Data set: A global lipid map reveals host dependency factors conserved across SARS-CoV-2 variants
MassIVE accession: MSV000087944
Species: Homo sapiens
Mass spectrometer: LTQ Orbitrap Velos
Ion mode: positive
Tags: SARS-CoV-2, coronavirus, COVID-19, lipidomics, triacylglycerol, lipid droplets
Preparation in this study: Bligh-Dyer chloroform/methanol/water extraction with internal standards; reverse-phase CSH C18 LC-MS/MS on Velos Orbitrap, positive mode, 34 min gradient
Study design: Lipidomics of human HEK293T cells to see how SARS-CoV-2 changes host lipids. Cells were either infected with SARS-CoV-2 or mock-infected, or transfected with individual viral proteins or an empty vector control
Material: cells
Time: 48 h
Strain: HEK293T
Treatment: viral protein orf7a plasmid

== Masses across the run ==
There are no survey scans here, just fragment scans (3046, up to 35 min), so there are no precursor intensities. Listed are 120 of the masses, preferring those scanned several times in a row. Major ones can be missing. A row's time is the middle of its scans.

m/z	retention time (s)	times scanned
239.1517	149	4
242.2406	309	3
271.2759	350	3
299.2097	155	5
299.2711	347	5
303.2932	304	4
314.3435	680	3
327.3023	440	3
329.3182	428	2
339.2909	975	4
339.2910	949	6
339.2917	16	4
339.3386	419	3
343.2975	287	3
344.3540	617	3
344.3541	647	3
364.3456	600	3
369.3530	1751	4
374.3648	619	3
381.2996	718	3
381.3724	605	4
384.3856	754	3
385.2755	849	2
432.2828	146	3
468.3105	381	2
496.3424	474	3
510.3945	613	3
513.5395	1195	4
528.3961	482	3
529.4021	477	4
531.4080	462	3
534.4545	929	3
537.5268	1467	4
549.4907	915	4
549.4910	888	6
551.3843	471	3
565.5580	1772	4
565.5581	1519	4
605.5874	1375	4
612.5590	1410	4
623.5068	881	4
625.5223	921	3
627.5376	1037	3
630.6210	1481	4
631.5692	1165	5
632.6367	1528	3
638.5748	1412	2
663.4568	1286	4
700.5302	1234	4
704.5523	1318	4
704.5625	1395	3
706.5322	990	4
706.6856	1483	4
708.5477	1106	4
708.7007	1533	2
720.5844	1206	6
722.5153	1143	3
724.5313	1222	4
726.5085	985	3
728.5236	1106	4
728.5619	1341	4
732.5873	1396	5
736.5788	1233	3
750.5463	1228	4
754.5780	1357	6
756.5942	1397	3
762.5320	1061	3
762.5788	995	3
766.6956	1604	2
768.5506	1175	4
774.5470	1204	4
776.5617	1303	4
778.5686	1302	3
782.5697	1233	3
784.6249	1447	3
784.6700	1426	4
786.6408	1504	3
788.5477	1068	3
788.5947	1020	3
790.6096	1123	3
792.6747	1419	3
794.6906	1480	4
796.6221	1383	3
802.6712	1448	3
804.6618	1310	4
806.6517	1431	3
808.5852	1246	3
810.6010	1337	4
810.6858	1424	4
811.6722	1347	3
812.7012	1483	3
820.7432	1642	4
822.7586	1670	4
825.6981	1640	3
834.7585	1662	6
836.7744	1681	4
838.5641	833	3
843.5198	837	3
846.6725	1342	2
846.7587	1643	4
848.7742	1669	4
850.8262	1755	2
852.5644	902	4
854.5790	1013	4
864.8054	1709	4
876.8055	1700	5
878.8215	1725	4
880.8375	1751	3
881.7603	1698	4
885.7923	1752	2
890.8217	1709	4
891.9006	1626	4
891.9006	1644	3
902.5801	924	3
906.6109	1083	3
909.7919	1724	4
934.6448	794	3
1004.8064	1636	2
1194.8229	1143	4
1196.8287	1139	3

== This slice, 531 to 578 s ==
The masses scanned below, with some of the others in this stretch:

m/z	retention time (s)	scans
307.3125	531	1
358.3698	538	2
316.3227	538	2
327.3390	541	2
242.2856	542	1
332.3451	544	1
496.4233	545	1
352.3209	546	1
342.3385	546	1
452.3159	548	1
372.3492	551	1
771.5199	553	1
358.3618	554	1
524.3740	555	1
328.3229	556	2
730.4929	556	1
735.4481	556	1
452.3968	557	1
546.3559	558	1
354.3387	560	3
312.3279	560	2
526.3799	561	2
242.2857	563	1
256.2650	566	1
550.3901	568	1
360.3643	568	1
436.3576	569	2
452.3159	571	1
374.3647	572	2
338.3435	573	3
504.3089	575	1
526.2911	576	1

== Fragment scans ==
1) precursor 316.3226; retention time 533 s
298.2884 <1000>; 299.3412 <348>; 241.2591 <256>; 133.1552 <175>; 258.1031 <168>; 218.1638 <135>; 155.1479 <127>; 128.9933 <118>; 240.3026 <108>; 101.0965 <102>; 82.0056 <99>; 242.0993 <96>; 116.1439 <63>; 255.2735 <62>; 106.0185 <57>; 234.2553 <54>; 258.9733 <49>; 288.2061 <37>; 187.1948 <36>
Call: Ion formula C19H42NO2+; adduct and structure open. Some main peaks are unassigned, so the spectrum may be mixed.

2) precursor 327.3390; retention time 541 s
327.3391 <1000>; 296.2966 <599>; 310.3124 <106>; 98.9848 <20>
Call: C20H43N2O+; most likely C20H42N2O as [M+H]+. No structure assigned.
Annotated peaks:
- m/z 296.2966 C19H38NO+ loss of CH5N
- m/z 310.3124 C20H40NO+ loss of NH3
- m/z 327.3391 C20H43N2O+ precursor
Candidates for C20H42N2O [M+H]+, with the chance of each:
- 0.29 N-[3-(methylamino)propyl]hexadecanamide, CCCCCCCCCCCCCCCC(=O)NCCCNC
- 0.71 not listed

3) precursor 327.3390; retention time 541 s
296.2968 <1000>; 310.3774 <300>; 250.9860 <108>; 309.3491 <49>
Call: Ion formula probably C20H43N2O+.
Annotated peaks:
- m/z 296.2968 C19H38NO+ loss of CH5N

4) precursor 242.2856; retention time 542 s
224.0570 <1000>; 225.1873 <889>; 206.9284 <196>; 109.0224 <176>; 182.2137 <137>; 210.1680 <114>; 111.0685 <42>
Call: Ion formula probably C16H36N+. Some main peaks are unassigned, so the spectrum may be mixed.

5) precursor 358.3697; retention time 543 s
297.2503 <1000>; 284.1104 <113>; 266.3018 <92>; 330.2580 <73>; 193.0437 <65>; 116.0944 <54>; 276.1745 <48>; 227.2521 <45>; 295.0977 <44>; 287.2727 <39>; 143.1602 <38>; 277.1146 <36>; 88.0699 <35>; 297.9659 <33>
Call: Ion formula probably C22H48NO2+.

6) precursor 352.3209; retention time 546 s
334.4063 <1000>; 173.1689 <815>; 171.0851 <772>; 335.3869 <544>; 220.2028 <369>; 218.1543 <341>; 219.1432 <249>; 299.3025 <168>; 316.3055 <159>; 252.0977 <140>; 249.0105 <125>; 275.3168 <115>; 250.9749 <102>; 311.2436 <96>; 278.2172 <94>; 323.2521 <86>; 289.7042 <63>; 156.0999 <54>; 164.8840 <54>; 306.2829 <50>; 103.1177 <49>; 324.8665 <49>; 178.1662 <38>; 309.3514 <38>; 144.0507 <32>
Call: Ion formula probably C20H43NNaO2+. Another ion of the same compound would help confirm this. Some main peaks are unassigned, so the spectrum may be mixed.

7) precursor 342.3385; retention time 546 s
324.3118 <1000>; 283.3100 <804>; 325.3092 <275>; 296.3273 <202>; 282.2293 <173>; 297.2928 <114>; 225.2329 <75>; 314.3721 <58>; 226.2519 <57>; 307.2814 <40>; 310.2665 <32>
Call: Ion formula probably C21H44NO2+. Some main peaks are unassigned, so the spectrum may be mixed.

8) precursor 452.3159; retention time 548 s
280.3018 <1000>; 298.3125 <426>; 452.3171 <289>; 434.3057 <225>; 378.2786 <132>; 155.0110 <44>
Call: A weak lead: LPE O-17:1, C22H46NO6P, [M+H]+.
Annotated peaks:
- m/z 155.0110 C3H8O5P+
- m/z 280.3018 C19H38N+
- m/z 298.3125 C19H40NO+
- m/z 378.2786 C19H41NO4P+ loss of C3H6O2
- m/z 434.3057 C22H45NO5P+ loss of H2O
- m/z 452.3171 C22H47NO6P+ precursor

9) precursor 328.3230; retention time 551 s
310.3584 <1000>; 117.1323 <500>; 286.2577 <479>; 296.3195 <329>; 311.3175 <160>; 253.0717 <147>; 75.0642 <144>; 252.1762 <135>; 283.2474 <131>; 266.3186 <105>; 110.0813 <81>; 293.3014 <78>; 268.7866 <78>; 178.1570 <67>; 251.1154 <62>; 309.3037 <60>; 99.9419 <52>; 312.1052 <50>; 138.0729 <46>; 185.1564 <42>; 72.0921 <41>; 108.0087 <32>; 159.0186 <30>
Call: Ion formula probably C20H42NO2+. Some main peaks are unassigned, so the spectrum may be mixed.

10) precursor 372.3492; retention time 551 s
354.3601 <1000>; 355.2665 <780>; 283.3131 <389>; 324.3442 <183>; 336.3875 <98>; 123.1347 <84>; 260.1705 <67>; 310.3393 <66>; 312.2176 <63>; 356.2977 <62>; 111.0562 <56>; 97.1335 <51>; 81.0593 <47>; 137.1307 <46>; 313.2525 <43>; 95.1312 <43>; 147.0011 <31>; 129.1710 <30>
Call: Ion formula probably C22H46NO3+. Some main peaks are unassigned, so the spectrum may be mixed.

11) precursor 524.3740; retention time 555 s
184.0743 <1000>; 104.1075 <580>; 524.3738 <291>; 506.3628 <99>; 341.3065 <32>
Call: Fragments are those of a lysophosphatidylcholine. Mass fits LPC 18:0, C26H54NO7P, as [M+H]+.
Annotated peaks:
- m/z 104.1075 C5H14NO+
- m/z 184.0743 C5H15NO4P+
- m/z 506.3628 C26H53NO6P+ loss of H2O
- m/z 524.3738 C26H55NO7P+ precursor

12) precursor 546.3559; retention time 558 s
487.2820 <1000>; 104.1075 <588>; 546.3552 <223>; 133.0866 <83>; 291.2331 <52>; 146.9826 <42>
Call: Appears at about the same time as scan 11, and the two masses fit one molecule, C26H54NO7P, as [M+H]+ there and [M+Na]+ here. Likely the lipid LPC 18:0 (C26H54NO7P, [M+Na]+).
Annotated peaks:
- m/z 104.1075 C5H14NO+
- m/z 146.9826 C2H5NaO4P+
- m/z 291.2331 C19H31O2+
- m/z 487.2820 C23H45NaO7P+ loss of C3H9N
- m/z 546.3552 C26H54NNaO7P+ precursor

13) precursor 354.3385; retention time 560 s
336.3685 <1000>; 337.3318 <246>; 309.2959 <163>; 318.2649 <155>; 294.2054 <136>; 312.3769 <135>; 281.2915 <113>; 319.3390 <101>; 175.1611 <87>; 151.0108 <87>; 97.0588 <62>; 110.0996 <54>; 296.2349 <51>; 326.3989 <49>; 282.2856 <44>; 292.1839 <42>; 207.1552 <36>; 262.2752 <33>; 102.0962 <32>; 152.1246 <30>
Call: Ion formula probably C22H44NO2+. A better scan would help confirm this. Some main peaks are unassigned, so the spectrum may be mixed.

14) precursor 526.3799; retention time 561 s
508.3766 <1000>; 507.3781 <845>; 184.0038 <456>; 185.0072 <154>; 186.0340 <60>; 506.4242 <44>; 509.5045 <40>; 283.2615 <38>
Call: Ion formula probably C26H55NO7P+. The selected precursor is its M+2 isotope peak.

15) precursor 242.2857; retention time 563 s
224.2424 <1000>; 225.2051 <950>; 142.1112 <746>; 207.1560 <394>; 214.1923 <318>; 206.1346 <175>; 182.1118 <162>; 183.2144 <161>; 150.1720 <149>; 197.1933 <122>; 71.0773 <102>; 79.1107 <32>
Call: Ion formula probably C16H36N+. Some main peaks are unassigned, so the spectrum may be mixed.

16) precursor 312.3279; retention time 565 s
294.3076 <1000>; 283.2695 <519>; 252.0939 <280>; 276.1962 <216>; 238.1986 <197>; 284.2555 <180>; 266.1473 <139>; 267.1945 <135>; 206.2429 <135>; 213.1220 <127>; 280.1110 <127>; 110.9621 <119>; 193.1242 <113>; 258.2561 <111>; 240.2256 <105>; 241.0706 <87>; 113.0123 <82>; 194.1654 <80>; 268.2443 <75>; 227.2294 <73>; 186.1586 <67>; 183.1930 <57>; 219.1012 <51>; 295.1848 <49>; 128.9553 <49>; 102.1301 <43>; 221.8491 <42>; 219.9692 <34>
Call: Ion formula probably C20H42NO+. A better scan would help confirm this. Some main peaks are unassigned, so the spectrum may be mixed.

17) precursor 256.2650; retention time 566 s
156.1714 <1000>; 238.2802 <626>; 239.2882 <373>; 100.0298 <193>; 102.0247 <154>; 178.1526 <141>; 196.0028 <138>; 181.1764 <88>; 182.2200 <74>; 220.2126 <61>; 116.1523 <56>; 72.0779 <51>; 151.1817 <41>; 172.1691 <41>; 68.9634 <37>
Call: Ion formula probably C16H34NO+. A better scan would help confirm this. Some main peaks are unassigned, so the spectrum may be mixed.

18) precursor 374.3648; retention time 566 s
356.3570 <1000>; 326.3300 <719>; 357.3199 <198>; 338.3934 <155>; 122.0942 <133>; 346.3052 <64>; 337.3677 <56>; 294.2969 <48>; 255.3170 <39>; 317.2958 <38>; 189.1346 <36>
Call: Ion formula probably C22H48NO3+. A better scan would help confirm this. Some main peaks are unassigned, so the spectrum may be mixed.

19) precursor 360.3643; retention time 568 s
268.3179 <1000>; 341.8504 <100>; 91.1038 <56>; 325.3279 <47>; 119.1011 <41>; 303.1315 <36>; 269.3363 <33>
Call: Ion formula probably C25H46N+. A better scan would help confirm this. Some main peaks are unassigned, so the spectrum may be mixed.

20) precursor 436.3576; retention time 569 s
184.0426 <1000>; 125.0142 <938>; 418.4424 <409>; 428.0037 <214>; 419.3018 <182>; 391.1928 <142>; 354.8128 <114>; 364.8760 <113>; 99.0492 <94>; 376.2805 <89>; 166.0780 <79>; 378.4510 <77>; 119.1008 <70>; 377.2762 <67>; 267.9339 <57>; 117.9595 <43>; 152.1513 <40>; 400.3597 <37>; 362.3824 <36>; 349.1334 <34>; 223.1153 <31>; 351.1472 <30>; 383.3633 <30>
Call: Ion formula probably C23H51NO4P+. A better scan would help confirm this.

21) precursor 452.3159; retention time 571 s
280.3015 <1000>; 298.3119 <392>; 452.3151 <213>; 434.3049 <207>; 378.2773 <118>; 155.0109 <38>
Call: A weak lead: LPE O-17:1, C22H46NO6P, [M+H]+.
Annotated peaks:
- m/z 280.3015 C19H38N+
- m/z 298.3119 C19H40NO+
- m/z 434.3049 C22H45NO5P+ loss of H2O
- m/z 452.3151 C22H47NO6P+ precursor

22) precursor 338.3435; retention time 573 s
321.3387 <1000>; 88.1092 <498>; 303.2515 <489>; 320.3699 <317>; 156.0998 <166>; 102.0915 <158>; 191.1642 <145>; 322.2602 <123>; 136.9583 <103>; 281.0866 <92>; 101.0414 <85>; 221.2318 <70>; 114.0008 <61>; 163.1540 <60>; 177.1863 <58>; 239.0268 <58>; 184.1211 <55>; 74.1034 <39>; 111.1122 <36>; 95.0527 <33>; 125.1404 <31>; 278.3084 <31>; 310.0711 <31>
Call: Ion formula probably C22H44NO+. A better scan would help confirm this. Some main peaks are unassigned, so the spectrum may be mixed.

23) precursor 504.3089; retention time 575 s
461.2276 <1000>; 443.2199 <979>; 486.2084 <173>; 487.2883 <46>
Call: Ion formula C23H48NNaO7P+; adduct and structure open. A better scan would help confirm this. Some main peaks are unassigned, so the spectrum may be mixed.

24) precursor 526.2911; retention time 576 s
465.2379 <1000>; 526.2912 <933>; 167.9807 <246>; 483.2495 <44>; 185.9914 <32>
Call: Tentative formulas, best first: C27H41N3NaO6+ 0.14. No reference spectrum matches.

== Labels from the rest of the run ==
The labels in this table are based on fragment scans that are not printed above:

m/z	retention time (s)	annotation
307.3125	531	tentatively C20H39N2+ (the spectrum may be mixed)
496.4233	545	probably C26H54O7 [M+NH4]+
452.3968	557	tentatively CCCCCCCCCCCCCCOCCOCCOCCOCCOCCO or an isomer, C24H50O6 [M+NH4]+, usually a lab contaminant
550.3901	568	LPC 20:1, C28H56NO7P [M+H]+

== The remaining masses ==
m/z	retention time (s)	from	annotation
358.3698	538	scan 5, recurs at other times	tentatively C22H48NO2+ (perhaps background, or a peak's tail)
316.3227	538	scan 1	probably C19H42NO2+ (the spectrum may be mixed)
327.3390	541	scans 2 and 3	probably C20H42N2O [M+H]+
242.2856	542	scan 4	tentatively C16H36N+ (the spectrum may be mixed)
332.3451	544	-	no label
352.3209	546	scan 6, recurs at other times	tentatively C20H43NNaO2+ (the spectrum may be mixed) (perhaps background, or a peak's tail)
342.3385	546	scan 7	tentatively C21H44NO2+ (the spectrum may be mixed)
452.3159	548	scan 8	tentatively LPE O-17:1, C22H46NO6P [M+H]+
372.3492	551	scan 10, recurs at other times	tentatively C22H46NO3+ (the spectrum may be mixed) (perhaps background, or a peak's tail)
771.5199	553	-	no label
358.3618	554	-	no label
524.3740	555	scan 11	LPC 18:0, C26H54NO7P [M+H]+
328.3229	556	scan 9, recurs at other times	tentatively C20H42NO2+ (the spectrum may be mixed) (perhaps background, or a peak's tail)
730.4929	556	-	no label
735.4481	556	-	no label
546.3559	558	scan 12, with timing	probably [M+Na]+ of the molecule that gives 524.3740 (LPC 18:0)
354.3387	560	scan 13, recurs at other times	tentatively C22H44NO2+ (the spectrum may be mixed) (perhaps background, or a peak's tail)
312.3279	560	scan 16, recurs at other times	tentatively C20H42NO+ (the spectrum may be mixed) (perhaps background, or a peak's tail)
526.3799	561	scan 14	perhaps an isotope peak of C26H55NO7P+
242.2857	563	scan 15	tentatively C16H36N+ (the spectrum may be mixed)
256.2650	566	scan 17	tentatively C16H34NO+ (the spectrum may be mixed)
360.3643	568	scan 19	tentatively C25H46N+ (the spectrum may be mixed)
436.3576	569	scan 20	tentatively C23H51NO4P+
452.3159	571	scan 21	tentatively LPE O-17:1, C22H46NO6P [M+H]+
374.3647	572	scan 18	tentatively C22H48NO3+ (the spectrum may be mixed)
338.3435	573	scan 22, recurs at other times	tentatively C22H44NO+ (the spectrum may be mixed) (perhaps background, or a peak's tail)
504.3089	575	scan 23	probably C23H48NNaO7P+ (the spectrum may be mixed)
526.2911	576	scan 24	no label

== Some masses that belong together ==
- At 555 s, 2 masses probably come from one molecule, LPC 18:0 (C26H54NO7P): 524.3740 [M+H]+ and 546.3559 [M+Na]+.